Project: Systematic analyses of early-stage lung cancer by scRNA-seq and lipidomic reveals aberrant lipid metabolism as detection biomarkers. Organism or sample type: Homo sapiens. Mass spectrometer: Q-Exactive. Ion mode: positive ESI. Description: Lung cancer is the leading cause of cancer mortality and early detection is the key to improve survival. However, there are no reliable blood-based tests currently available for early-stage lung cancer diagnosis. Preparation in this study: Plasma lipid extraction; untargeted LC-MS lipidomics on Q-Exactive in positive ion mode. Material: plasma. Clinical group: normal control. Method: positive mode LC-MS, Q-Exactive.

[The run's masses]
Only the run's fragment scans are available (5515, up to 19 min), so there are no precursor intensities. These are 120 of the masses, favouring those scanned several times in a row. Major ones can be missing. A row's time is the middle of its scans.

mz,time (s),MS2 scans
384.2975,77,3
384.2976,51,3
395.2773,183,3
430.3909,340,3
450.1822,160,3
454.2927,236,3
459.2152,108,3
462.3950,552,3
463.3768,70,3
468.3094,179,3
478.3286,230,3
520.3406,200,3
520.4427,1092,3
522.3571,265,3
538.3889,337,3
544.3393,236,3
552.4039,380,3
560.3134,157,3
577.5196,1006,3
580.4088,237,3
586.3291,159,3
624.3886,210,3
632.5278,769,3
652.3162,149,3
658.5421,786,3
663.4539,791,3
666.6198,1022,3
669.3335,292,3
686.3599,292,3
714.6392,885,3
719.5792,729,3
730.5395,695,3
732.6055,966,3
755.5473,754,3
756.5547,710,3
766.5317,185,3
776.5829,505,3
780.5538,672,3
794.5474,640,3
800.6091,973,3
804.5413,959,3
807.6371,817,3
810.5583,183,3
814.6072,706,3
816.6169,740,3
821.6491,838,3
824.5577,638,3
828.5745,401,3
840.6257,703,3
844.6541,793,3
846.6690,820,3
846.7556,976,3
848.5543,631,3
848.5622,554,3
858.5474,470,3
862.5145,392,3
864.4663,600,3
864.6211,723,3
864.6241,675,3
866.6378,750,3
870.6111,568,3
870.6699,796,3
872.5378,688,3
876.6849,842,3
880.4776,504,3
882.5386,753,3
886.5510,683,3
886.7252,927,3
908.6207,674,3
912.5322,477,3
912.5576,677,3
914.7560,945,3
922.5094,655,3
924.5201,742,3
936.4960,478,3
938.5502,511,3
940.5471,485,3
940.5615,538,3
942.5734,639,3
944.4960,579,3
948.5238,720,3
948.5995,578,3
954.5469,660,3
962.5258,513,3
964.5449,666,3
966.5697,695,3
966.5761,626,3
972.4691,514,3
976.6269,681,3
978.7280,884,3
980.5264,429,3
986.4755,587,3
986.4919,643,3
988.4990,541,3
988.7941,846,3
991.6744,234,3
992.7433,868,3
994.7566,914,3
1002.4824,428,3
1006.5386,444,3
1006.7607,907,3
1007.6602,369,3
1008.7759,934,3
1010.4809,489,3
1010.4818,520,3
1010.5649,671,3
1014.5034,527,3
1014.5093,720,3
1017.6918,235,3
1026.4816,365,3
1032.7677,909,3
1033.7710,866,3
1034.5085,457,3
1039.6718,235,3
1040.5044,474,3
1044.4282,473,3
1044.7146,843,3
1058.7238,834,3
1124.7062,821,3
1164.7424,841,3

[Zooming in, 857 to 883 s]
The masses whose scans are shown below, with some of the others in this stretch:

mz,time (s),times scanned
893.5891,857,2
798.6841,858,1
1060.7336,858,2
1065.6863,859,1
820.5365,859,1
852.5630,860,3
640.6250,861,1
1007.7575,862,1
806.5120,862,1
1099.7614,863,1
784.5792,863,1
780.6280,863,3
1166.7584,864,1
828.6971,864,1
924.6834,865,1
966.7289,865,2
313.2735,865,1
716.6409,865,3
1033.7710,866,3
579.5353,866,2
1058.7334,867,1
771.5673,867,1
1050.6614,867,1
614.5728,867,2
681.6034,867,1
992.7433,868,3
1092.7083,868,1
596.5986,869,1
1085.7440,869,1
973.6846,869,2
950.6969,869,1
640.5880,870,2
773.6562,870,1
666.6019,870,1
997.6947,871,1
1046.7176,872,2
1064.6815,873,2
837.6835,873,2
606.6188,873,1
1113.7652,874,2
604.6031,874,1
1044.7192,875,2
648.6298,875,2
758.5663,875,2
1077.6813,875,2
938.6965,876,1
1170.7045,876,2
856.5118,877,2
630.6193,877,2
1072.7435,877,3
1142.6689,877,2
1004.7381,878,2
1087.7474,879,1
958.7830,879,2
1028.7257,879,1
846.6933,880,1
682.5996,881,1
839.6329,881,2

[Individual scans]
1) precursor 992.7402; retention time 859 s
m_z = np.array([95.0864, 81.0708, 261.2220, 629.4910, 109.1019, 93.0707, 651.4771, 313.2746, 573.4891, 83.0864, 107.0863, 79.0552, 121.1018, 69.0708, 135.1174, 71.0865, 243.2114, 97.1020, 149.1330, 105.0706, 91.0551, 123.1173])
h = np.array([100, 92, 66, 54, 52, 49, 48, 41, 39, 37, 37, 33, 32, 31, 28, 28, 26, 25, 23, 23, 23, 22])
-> Fragments with one fitting formula: 123.1173 C9H15+, 121.1018 C9H13+, 109.1019 C8H13+, 107.0863 C8H11+, 105.0706 C8H9+, 97.1020 C7H13+, 95.0864 C7H11+, 93.0707 C7H9+, 91.0551 C7H7+, 83.0864 C6H11+, 81.0708 C6H9+, 79.0552 C6H7+, 71.0865 C5H11+, 69.0708 C5H9+. Often a marker: 91.0551 (benzyl or tropylium); isomers are possible. Formula: undetermined. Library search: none.

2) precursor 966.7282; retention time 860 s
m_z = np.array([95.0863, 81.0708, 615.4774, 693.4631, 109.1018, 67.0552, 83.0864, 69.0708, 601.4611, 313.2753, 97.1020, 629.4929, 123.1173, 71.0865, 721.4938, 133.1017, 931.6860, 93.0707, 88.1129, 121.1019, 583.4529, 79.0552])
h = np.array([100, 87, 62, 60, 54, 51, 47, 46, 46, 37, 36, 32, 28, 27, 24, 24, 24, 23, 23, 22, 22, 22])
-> Fragments with one fitting formula: 133.1017 C10H13+, 123.1173 C9H15+, 121.1019 C9H13+, 109.1018 C8H13+, 97.1020 C7H13+, 95.0863 C7H11+, 93.0707 C7H9+, 88.1129 C5H14N+, 83.0864 C6H11+, 81.0708 C6H9+, 79.0552 C6H7+, 71.0865 C5H11+, 69.0708 C5H9+, 67.0552 C5H7+. Formula: undetermined. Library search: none.

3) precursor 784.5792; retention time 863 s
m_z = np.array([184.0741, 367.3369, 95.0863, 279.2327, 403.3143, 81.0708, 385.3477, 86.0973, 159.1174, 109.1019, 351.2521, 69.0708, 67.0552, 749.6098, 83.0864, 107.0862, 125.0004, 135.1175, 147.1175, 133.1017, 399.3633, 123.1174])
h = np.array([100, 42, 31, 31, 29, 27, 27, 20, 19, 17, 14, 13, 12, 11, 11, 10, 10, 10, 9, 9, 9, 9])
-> Fragments with one fitting formula: 147.1175 C11H15+, 135.1175 C10H15+, 133.1017 C10H13+, 123.1174 C9H15+, 109.1019 C8H13+, 107.0862 C8H11+, 95.0863 C7H11+, 86.0973 C5H12N+, 83.0864 C6H11+, 81.0708 C6H9+, 69.0708 C5H9+, 67.0552 C5H7+. Formula: undetermined. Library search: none.

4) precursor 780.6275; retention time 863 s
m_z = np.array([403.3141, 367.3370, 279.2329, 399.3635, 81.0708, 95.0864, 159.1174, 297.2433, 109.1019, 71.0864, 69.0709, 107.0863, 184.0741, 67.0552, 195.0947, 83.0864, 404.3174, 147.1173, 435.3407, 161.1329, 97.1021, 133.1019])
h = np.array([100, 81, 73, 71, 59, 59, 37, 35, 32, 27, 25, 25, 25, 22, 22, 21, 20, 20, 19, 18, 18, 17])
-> Fragments with one fitting formula: 133.1019 C10H13+, 109.1019 C8H13+, 107.0863 C8H11+, 97.1021 C7H13+, 95.0864 C7H11+, 83.0864 C6H11+, 81.0708 C6H9+, 71.0864 C5H11+, 69.0709 C5H9+, 67.0552 C5H7+. Formula: undetermined. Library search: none.

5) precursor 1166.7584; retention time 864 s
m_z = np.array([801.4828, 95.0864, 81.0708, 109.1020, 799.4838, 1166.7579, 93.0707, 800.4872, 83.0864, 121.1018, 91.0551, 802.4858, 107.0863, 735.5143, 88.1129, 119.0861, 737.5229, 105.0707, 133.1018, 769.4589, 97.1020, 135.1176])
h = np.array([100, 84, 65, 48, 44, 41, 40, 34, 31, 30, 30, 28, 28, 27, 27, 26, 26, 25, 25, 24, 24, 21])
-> Fragments with one fitting formula: 135.1176 C10H15+, 133.1018 C10H13+, 121.1018 C9H13+, 119.0861 C9H11+, 109.1020 C8H13+, 107.0863 C8H11+, 105.0707 C8H9+, 97.1020 C7H13+, 95.0864 C7H11+, 93.0707 C7H9+, 91.0551 C7H7+, 88.1129 C5H14N+, 83.0864 C6H11+, 81.0708 C6H9+. Often a marker: 91.0551 (benzyl or tropylium); isomers are possible. Formula: undetermined. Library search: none.

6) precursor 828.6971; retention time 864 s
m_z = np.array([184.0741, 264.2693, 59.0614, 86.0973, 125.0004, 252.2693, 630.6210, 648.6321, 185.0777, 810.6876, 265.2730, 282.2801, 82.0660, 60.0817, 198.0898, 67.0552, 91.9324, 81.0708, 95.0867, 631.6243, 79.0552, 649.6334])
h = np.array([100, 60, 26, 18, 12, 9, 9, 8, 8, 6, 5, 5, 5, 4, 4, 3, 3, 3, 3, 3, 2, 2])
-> Fragments with one fitting formula: 86.0973 C5H12N+, 59.0614 C2H7N2+. Formula: undetermined. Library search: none.

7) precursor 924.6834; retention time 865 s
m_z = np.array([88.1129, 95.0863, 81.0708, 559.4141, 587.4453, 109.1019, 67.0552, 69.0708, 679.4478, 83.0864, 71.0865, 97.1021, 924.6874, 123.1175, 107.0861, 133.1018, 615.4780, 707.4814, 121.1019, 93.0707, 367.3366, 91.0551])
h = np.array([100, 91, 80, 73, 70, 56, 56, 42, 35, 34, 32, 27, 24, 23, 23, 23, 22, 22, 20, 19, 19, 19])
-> Probably PC O-46:7, C54H96NO7P, as [M+Na]+. Another ion of the same compound would help confirm this. (p = 0.76).
Fragment ions:
- m/z 67.0552 C5H7+
- m/z 69.0708 C5H9+
- m/z 71.0865 C5H11+
- m/z 81.0708 C6H9+
- m/z 83.0864 C6H11+
- m/z 88.1129 C5H14N+
- m/z 91.0551 C7H7+
- m/z 93.0707 C7H9+
- m/z 95.0863 C7H11+
- m/z 97.1021 C7H13+
- m/z 107.0861 C8H11+
- m/z 109.1019 C8H13+
- m/z 121.1019 C9H13+
- m/z 123.1175 C9H15+
- m/z 133.1018 C10H13+
- m/z 679.4478 C40H65NaO5P+
- m/z 707.4814 C42H69NaO5P+
- m/z 924.6874 C54H96NNaO7P+ precursor

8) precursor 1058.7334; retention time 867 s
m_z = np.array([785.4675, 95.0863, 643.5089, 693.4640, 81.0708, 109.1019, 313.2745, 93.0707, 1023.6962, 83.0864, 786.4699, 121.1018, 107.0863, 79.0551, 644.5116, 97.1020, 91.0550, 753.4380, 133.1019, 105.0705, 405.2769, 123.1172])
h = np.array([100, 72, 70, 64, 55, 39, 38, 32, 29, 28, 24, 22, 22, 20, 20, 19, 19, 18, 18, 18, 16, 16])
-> Precursor loses H2O + NH3 to 1023.6962. Fragments with one fitting formula: 133.1019 C10H13+, 121.1018 C9H13+, 109.1019 C8H13+, 107.0863 C8H11+, 105.0705 C8H9+, 97.1020 C7H13+, 95.0863 C7H11+, 93.0707 C7H9+, 91.0550 C7H7+, 83.0864 C6H11+, 81.0708 C6H9+, 79.0551 C6H7+. Often a marker: 91.0550 (benzyl or tropylium); isomers are possible. Formula: undetermined. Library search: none.

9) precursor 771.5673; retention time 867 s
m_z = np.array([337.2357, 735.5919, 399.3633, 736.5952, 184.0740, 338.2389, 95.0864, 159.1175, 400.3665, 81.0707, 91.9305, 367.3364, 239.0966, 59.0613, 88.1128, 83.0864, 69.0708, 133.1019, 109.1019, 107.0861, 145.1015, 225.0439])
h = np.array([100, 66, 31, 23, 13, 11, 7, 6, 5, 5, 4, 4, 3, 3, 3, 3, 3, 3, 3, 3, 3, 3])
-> Precursor loses HCl to 735.5919. Fragments with one fitting formula: 95.0864 C7H11+, 81.0707 C6H9+. Formula: undetermined. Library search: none.

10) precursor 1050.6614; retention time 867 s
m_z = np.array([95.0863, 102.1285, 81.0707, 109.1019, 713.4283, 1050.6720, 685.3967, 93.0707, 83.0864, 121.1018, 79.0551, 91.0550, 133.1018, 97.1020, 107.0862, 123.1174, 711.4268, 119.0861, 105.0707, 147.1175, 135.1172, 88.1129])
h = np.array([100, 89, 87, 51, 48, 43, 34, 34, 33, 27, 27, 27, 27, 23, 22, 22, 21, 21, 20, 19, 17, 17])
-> Fragments with one fitting formula: 133.1018 C10H13+, 123.1174 C9H15+, 121.1018 C9H13+, 119.0861 C9H11+, 109.1019 C8H13+, 107.0862 C8H11+, 105.0707 C8H9+, 102.1285 C6H16N+, 97.1020 C7H13+, 95.0863 C7H11+, 93.0707 C7H9+, 91.0550 C7H7+, 88.1129 C5H14N+, 83.0864 C6H11+, 81.0707 C6H9+, 79.0551 C6H7+. Often a marker: 91.0550 (benzyl or tropylium); isomers are possible. Formula: undetermined. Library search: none.

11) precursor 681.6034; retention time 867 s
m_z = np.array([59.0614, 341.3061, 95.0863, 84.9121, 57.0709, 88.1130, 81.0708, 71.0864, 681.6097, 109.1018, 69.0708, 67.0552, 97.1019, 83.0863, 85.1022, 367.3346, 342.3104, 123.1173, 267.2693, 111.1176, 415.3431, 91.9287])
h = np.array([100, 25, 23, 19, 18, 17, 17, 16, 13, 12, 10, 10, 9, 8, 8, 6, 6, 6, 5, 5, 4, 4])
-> Ion formula probably C42H81O6+. Much of the strong signal is not assigned to this ion.

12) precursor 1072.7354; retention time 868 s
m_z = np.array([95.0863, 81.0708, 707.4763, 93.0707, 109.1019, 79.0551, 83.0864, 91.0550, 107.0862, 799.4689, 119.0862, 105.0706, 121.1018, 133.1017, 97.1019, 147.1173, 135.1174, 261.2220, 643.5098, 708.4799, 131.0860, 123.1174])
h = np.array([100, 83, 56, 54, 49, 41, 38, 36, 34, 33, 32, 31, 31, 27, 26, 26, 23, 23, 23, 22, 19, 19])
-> Fragments with one fitting formula: 135.1174 C10H15+, 123.1174 C9H15+, 121.1018 C9H13+, 119.0862 C9H11+, 109.1019 C8H13+, 107.0862 C8H11+, 105.0706 C8H9+, 97.1019 C7H13+, 95.0863 C7H11+, 93.0707 C7H9+, 91.0550 C7H7+, 83.0864 C6H11+, 81.0708 C6H9+, 79.0551 C6H7+. Often a marker: 91.0550 (benzyl or tropylium); isomers are possible. Formula: undetermined. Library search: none.

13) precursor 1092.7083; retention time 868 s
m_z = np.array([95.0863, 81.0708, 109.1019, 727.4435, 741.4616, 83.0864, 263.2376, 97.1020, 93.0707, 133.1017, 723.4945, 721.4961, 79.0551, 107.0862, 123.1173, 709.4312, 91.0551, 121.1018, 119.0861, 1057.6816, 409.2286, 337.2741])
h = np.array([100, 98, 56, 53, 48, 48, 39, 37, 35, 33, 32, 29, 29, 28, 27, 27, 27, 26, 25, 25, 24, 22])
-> Precursor loses H2O + NH3 to 1057.6816. Fragments with one fitting formula: 123.1173 C9H15+, 121.1018 C9H13+, 119.0861 C9H11+, 109.1019 C8H13+, 107.0862 C8H11+, 97.1020 C7H13+, 95.0863 C7H11+, 93.0707 C7H9+, 91.0551 C7H7+, 83.0864 C6H11+, 81.0708 C6H9+, 79.0551 C6H7+. Often a marker: 91.0551 (benzyl or tropylium); isomers are possible. Formula: undetermined. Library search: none.

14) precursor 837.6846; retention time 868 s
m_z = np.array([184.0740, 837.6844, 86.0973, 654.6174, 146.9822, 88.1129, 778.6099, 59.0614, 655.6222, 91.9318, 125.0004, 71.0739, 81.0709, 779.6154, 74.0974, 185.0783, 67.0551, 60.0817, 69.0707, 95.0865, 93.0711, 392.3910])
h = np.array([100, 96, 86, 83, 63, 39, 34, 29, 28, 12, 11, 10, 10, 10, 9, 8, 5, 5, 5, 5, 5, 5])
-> The ion is C47H95N2NaO6P+. A better scan would help confirm this. (p = 0.92).
Fragment ions:
- m/z 59.0614 C2H7N2+
- m/z 60.0817 C3H10N+
- m/z 67.0551 C5H7+
- m/z 69.0707 C5H9+
- m/z 74.0974 C4H12N+
- m/z 81.0709 C6H9+
- m/z 86.0973 C5H12N+
- m/z 88.1129 C5H14N+
- m/z 93.0711 C7H9+
- m/z 95.0865 C7H11+
- m/z 778.6099 C44H86NNaO6P+ (loss of C3H9N)
- m/z 837.6844 C47H95N2NaO6P+ precursor

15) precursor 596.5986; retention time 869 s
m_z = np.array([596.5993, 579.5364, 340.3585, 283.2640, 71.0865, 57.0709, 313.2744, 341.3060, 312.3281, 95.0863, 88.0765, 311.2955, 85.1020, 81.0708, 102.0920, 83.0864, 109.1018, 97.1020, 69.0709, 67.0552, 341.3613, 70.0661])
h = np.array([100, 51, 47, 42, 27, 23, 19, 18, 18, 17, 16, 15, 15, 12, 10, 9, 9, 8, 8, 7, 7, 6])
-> Ion formula probably C38H78NO3+. A better scan would help confirm this. (p = 0.84).
Possible structures for C38H77NO3 [M+H]+ (probability):
- N-dotriacontyl-5,6-dihydroxyhexanamide, CCCCCCCCCCCCCCCCCCCCCCCCCCCCCCCCNC(=O)CCCC(O)CO (5%)
- N-(16,18-dihydroxyoctadecyl)icosanamide, CCCCCCCCCCCCCCCCCCCC(=O)NCCCCCCCCCCCCCCCC(O)CCO (5%)
- not listed (90%)
Fragment ions:
- m/z 57.0709 C4H9+
- m/z 67.0552 C5H7+
- m/z 69.0709 C5H9+
- m/z 70.0661 C4H8N+
- m/z 71.0865 C5H11+
- m/z 81.0708 C6H9+
- m/z 83.0864 C6H11+
- m/z 85.1020 C6H13+
- m/z 88.0765 C4H10NO+
- m/z 95.0863 C7H11+
- m/z 97.1020 C7H13+
- m/z 102.0920 C5H12NO+
- m/z 109.1018 C8H13+
- m/z 283.2640 C18H35O2+
- m/z 311.2955 C20H39O2+
- m/z 312.3281 C20H42NO+
- m/z 313.2744 C19H37O3+
- m/z 340.3585 C22H46NO+
- m/z 341.3060 C21H41O3+
- m/z 596.5993 C38H78NO3+ precursor

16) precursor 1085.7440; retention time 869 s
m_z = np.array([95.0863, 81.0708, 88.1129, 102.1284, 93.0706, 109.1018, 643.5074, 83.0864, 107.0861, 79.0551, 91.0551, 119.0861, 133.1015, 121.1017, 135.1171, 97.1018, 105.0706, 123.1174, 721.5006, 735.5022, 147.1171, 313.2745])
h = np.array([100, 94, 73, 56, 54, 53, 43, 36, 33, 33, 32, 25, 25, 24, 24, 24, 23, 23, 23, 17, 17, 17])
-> Fragments with one fitting formula: 123.1174 C9H15+, 121.1017 C9H13+, 119.0861 C9H11+, 109.1018 C8H13+, 107.0861 C8H11+, 105.0706 C8H9+, 102.1284 C6H16N+, 97.1018 C7H13+, 95.0863 C7H11+, 93.0706 C7H9+, 91.0551 C7H7+, 88.1129 C5H14N+, 83.0864 C6H11+, 81.0708 C6H9+, 79.0551 C6H7+. Often a marker: 91.0551 (benzyl or tropylium); isomers are possible. Formula: undetermined. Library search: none.

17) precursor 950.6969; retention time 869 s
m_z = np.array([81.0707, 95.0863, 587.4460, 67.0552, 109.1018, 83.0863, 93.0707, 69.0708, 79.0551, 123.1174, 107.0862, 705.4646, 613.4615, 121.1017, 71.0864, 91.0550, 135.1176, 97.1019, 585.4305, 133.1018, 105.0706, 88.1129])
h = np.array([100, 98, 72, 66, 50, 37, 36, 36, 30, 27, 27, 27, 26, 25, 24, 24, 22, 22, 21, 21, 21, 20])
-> Fragments with one fitting formula: 135.1176 C10H15+, 133.1018 C10H13+, 123.1174 C9H15+, 121.1017 C9H13+, 109.1018 C8H13+, 107.0862 C8H11+, 105.0706 C8H9+, 97.1019 C7H13+, 95.0863 C7H11+, 93.0707 C7H9+, 91.0550 C7H7+, 88.1129 C5H14N+, 83.0863 C6H11+, 81.0707 C6H9+, 79.0551 C6H7+, 71.0864 C5H11+, 69.0708 C5H9+, 67.0552 C5H7+. Often a marker: 91.0550 (benzyl or tropylium); isomers are possible. Formula: undetermined. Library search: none.

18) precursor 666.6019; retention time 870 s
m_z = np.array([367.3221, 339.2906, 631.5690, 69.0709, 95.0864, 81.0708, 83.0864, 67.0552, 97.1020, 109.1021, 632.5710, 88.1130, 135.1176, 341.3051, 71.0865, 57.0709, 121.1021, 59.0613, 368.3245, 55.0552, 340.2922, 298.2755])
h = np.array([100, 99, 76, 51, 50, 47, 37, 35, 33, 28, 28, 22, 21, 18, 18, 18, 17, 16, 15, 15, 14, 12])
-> The ion is C41H80NO5+. (p = 1.00). Class: Glycerolipids.
Fragment ions:
- m/z 55.0552 C4H7+
- m/z 57.0709 C4H9+
- m/z 67.0552 C5H7+
- m/z 69.0709 C5H9+
- m/z 71.0865 C5H11+
- m/z 81.0708 C6H9+
- m/z 83.0864 C6H11+
- m/z 95.0864 C7H11+
- m/z 97.1020 C7H13+
- m/z 109.1021 C8H13+
- m/z 121.1021 C9H13+
- m/z 135.1176 C10H15+
- m/z 298.2755 C18H36NO2+
- m/z 339.2906 C21H39O3+
- m/z 341.3051 C21H41O3+
- m/z 367.3221 C23H43O3+
- m/z 631.5690 C41H75O4+ (loss of H2O + NH3)

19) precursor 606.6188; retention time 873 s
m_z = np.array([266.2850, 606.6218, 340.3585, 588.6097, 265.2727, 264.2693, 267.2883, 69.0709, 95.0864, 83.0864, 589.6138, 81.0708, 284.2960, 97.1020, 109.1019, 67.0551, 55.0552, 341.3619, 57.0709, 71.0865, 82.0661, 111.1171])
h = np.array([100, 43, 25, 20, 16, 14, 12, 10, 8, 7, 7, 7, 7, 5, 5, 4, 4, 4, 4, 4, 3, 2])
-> Level 4: C40H80NO2+.
Fragment ions:
- m/z 67.0551 C5H7+
- m/z 69.0709 C5H9+
- m/z 81.0708 C6H9+
- m/z 83.0864 C6H11+
- m/z 95.0864 C7H11+
- m/z 97.1020 C7H13+
- m/z 109.1019 C8H13+
- m/z 264.2693 C18H34N+
- m/z 266.2850 C18H36N+
- m/z 284.2960 C18H38NO+
- m/z 340.3585 C22H46NO+
- m/z 588.6097 C40H78NO+ (loss of H2O)
- m/z 606.6218 C40H80NO2+ precursor

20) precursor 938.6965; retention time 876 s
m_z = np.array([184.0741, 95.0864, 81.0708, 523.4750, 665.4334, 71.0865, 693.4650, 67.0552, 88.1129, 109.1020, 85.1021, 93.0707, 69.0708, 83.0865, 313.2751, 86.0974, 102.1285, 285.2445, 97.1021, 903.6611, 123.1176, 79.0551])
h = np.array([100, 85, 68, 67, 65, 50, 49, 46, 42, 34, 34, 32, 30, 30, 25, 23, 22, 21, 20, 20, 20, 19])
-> Precursor loses H2O + NH3 to 903.6611. Fragments with one fitting formula: 123.1176 C9H15+, 109.1020 C8H13+, 102.1285 C6H16N+, 97.1021 C7H13+, 95.0864 C7H11+, 93.0707 C7H9+, 88.1129 C5H14N+, 86.0974 C5H12N+, 85.1021 C6H13+, 83.0865 C6H11+, 81.0708 C6H9+, 79.0551 C6H7+, 71.0865 C5H11+, 69.0708 C5H9+, 67.0552 C5H7+. Formula: undetermined. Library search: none.

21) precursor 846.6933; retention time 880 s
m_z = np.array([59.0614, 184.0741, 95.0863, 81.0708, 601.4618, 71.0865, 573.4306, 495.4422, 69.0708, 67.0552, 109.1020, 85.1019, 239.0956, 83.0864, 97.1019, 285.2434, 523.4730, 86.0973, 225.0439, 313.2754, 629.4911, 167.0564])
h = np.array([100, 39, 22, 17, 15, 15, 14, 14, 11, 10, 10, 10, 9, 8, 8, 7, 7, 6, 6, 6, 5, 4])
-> Fragments with one fitting formula: 109.1020 C8H13+, 97.1019 C7H13+, 95.0863 C7H11+, 86.0973 C5H12N+, 85.1019 C6H13+, 83.0864 C6H11+, 81.0708 C6H9+, 71.0865 C5H11+, 69.0708 C5H9+, 67.0552 C5H7+, 59.0614 C2H7N2+. Formula: undetermined. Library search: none.

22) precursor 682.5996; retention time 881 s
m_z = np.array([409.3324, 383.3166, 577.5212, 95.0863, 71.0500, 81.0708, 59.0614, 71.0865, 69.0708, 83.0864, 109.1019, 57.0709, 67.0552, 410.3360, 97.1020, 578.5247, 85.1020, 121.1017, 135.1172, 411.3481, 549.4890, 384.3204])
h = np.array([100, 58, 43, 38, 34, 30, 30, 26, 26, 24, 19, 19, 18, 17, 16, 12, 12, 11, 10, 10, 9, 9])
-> triacylglycerol; TG 38:1; C41H76O6; [M+NH4]+. Only the total of carbons and double bonds is known.
Fragment ions:
- m/z 57.0709 C4H9+
- m/z 67.0552 C5H7+
- m/z 69.0708 C5H9+
- m/z 71.0500 C4H7O+
- m/z 71.0865 C5H11+
- m/z 81.0708 C6H9+
- m/z 83.0864 C6H11+
- m/z 85.1020 C6H13+
- m/z 95.0863 C7H11+
- m/z 97.1020 C7H13+
- m/z 109.1019 C8H13+
- m/z 121.1017 C9H13+
- m/z 135.1172 C10H15+
- m/z 383.3166 C23H43O4+
- m/z 409.3324 C25H45O4+
- m/z 411.3481 C25H47O4+
- m/z 549.4890 C35H65O4+
- m/z 577.5212 C37H69O4+

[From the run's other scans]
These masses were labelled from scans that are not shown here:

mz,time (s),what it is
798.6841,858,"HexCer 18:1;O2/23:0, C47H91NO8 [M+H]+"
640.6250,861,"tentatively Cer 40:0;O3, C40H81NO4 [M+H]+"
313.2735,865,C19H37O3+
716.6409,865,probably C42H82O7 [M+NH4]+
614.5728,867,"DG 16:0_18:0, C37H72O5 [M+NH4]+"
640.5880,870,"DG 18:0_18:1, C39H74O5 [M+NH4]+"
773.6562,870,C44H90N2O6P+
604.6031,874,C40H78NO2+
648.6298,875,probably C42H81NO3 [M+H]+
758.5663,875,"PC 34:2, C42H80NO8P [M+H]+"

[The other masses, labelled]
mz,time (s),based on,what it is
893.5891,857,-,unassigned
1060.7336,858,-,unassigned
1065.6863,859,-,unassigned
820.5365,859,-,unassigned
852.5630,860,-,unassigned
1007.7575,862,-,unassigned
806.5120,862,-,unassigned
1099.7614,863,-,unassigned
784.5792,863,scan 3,unassigned
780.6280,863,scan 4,unassigned
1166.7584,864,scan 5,unassigned
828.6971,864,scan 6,unassigned
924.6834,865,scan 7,"likely PC O-46:7, C54H96NO7P [M+Na]+"
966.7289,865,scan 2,unassigned
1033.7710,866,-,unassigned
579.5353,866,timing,probably [M+H-H2O]+ of the molecule that gives 614.5728 (DG 16:0_18:0)
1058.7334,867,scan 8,unassigned
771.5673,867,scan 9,unassigned
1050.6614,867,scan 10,unassigned
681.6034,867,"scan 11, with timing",probably [M+H-H2O]+ of the molecule that gives 716.6409 (C42H82O7)
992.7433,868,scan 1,unassigned
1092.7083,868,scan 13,unassigned
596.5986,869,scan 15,tentatively C38H78NO3+
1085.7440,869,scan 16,unassigned
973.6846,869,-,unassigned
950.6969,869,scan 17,unassigned
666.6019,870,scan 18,C41H80NO5+
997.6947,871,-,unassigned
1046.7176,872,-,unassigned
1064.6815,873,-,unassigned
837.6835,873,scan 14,probably C47H95N2NaO6P+
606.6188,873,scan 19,C40H80NO2+
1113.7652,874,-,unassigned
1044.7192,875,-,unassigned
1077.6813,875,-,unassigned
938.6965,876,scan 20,unassigned
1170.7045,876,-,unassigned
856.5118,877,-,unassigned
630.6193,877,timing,probably [M+H-H2O]+ of the molecule that gives 648.6298 (C42H81NO3)
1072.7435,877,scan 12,unassigned
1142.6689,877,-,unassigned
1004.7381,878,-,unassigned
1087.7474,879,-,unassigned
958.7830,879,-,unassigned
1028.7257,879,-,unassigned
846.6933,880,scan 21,unassigned
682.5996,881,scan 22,"TG 38:1, C41H76O6 [M+NH4]+"
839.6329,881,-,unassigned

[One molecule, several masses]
- At 865 s, 2 masses probably come from one molecule, C42H82O7: 716.6409 [M+NH4]+ and 681.6034 [M+H-H2O]+.
- At 867 s, 2 masses probably come from one molecule, DG 16:0_18:0 (C37H72O5): 614.5728 [M+NH4]+ and 579.5353 [M+H-H2O]+.
- At 875 s, 2 masses probably come from one molecule, C42H81NO3: 648.6298 [M+H]+ and 630.6193 [M+H-H2O]+.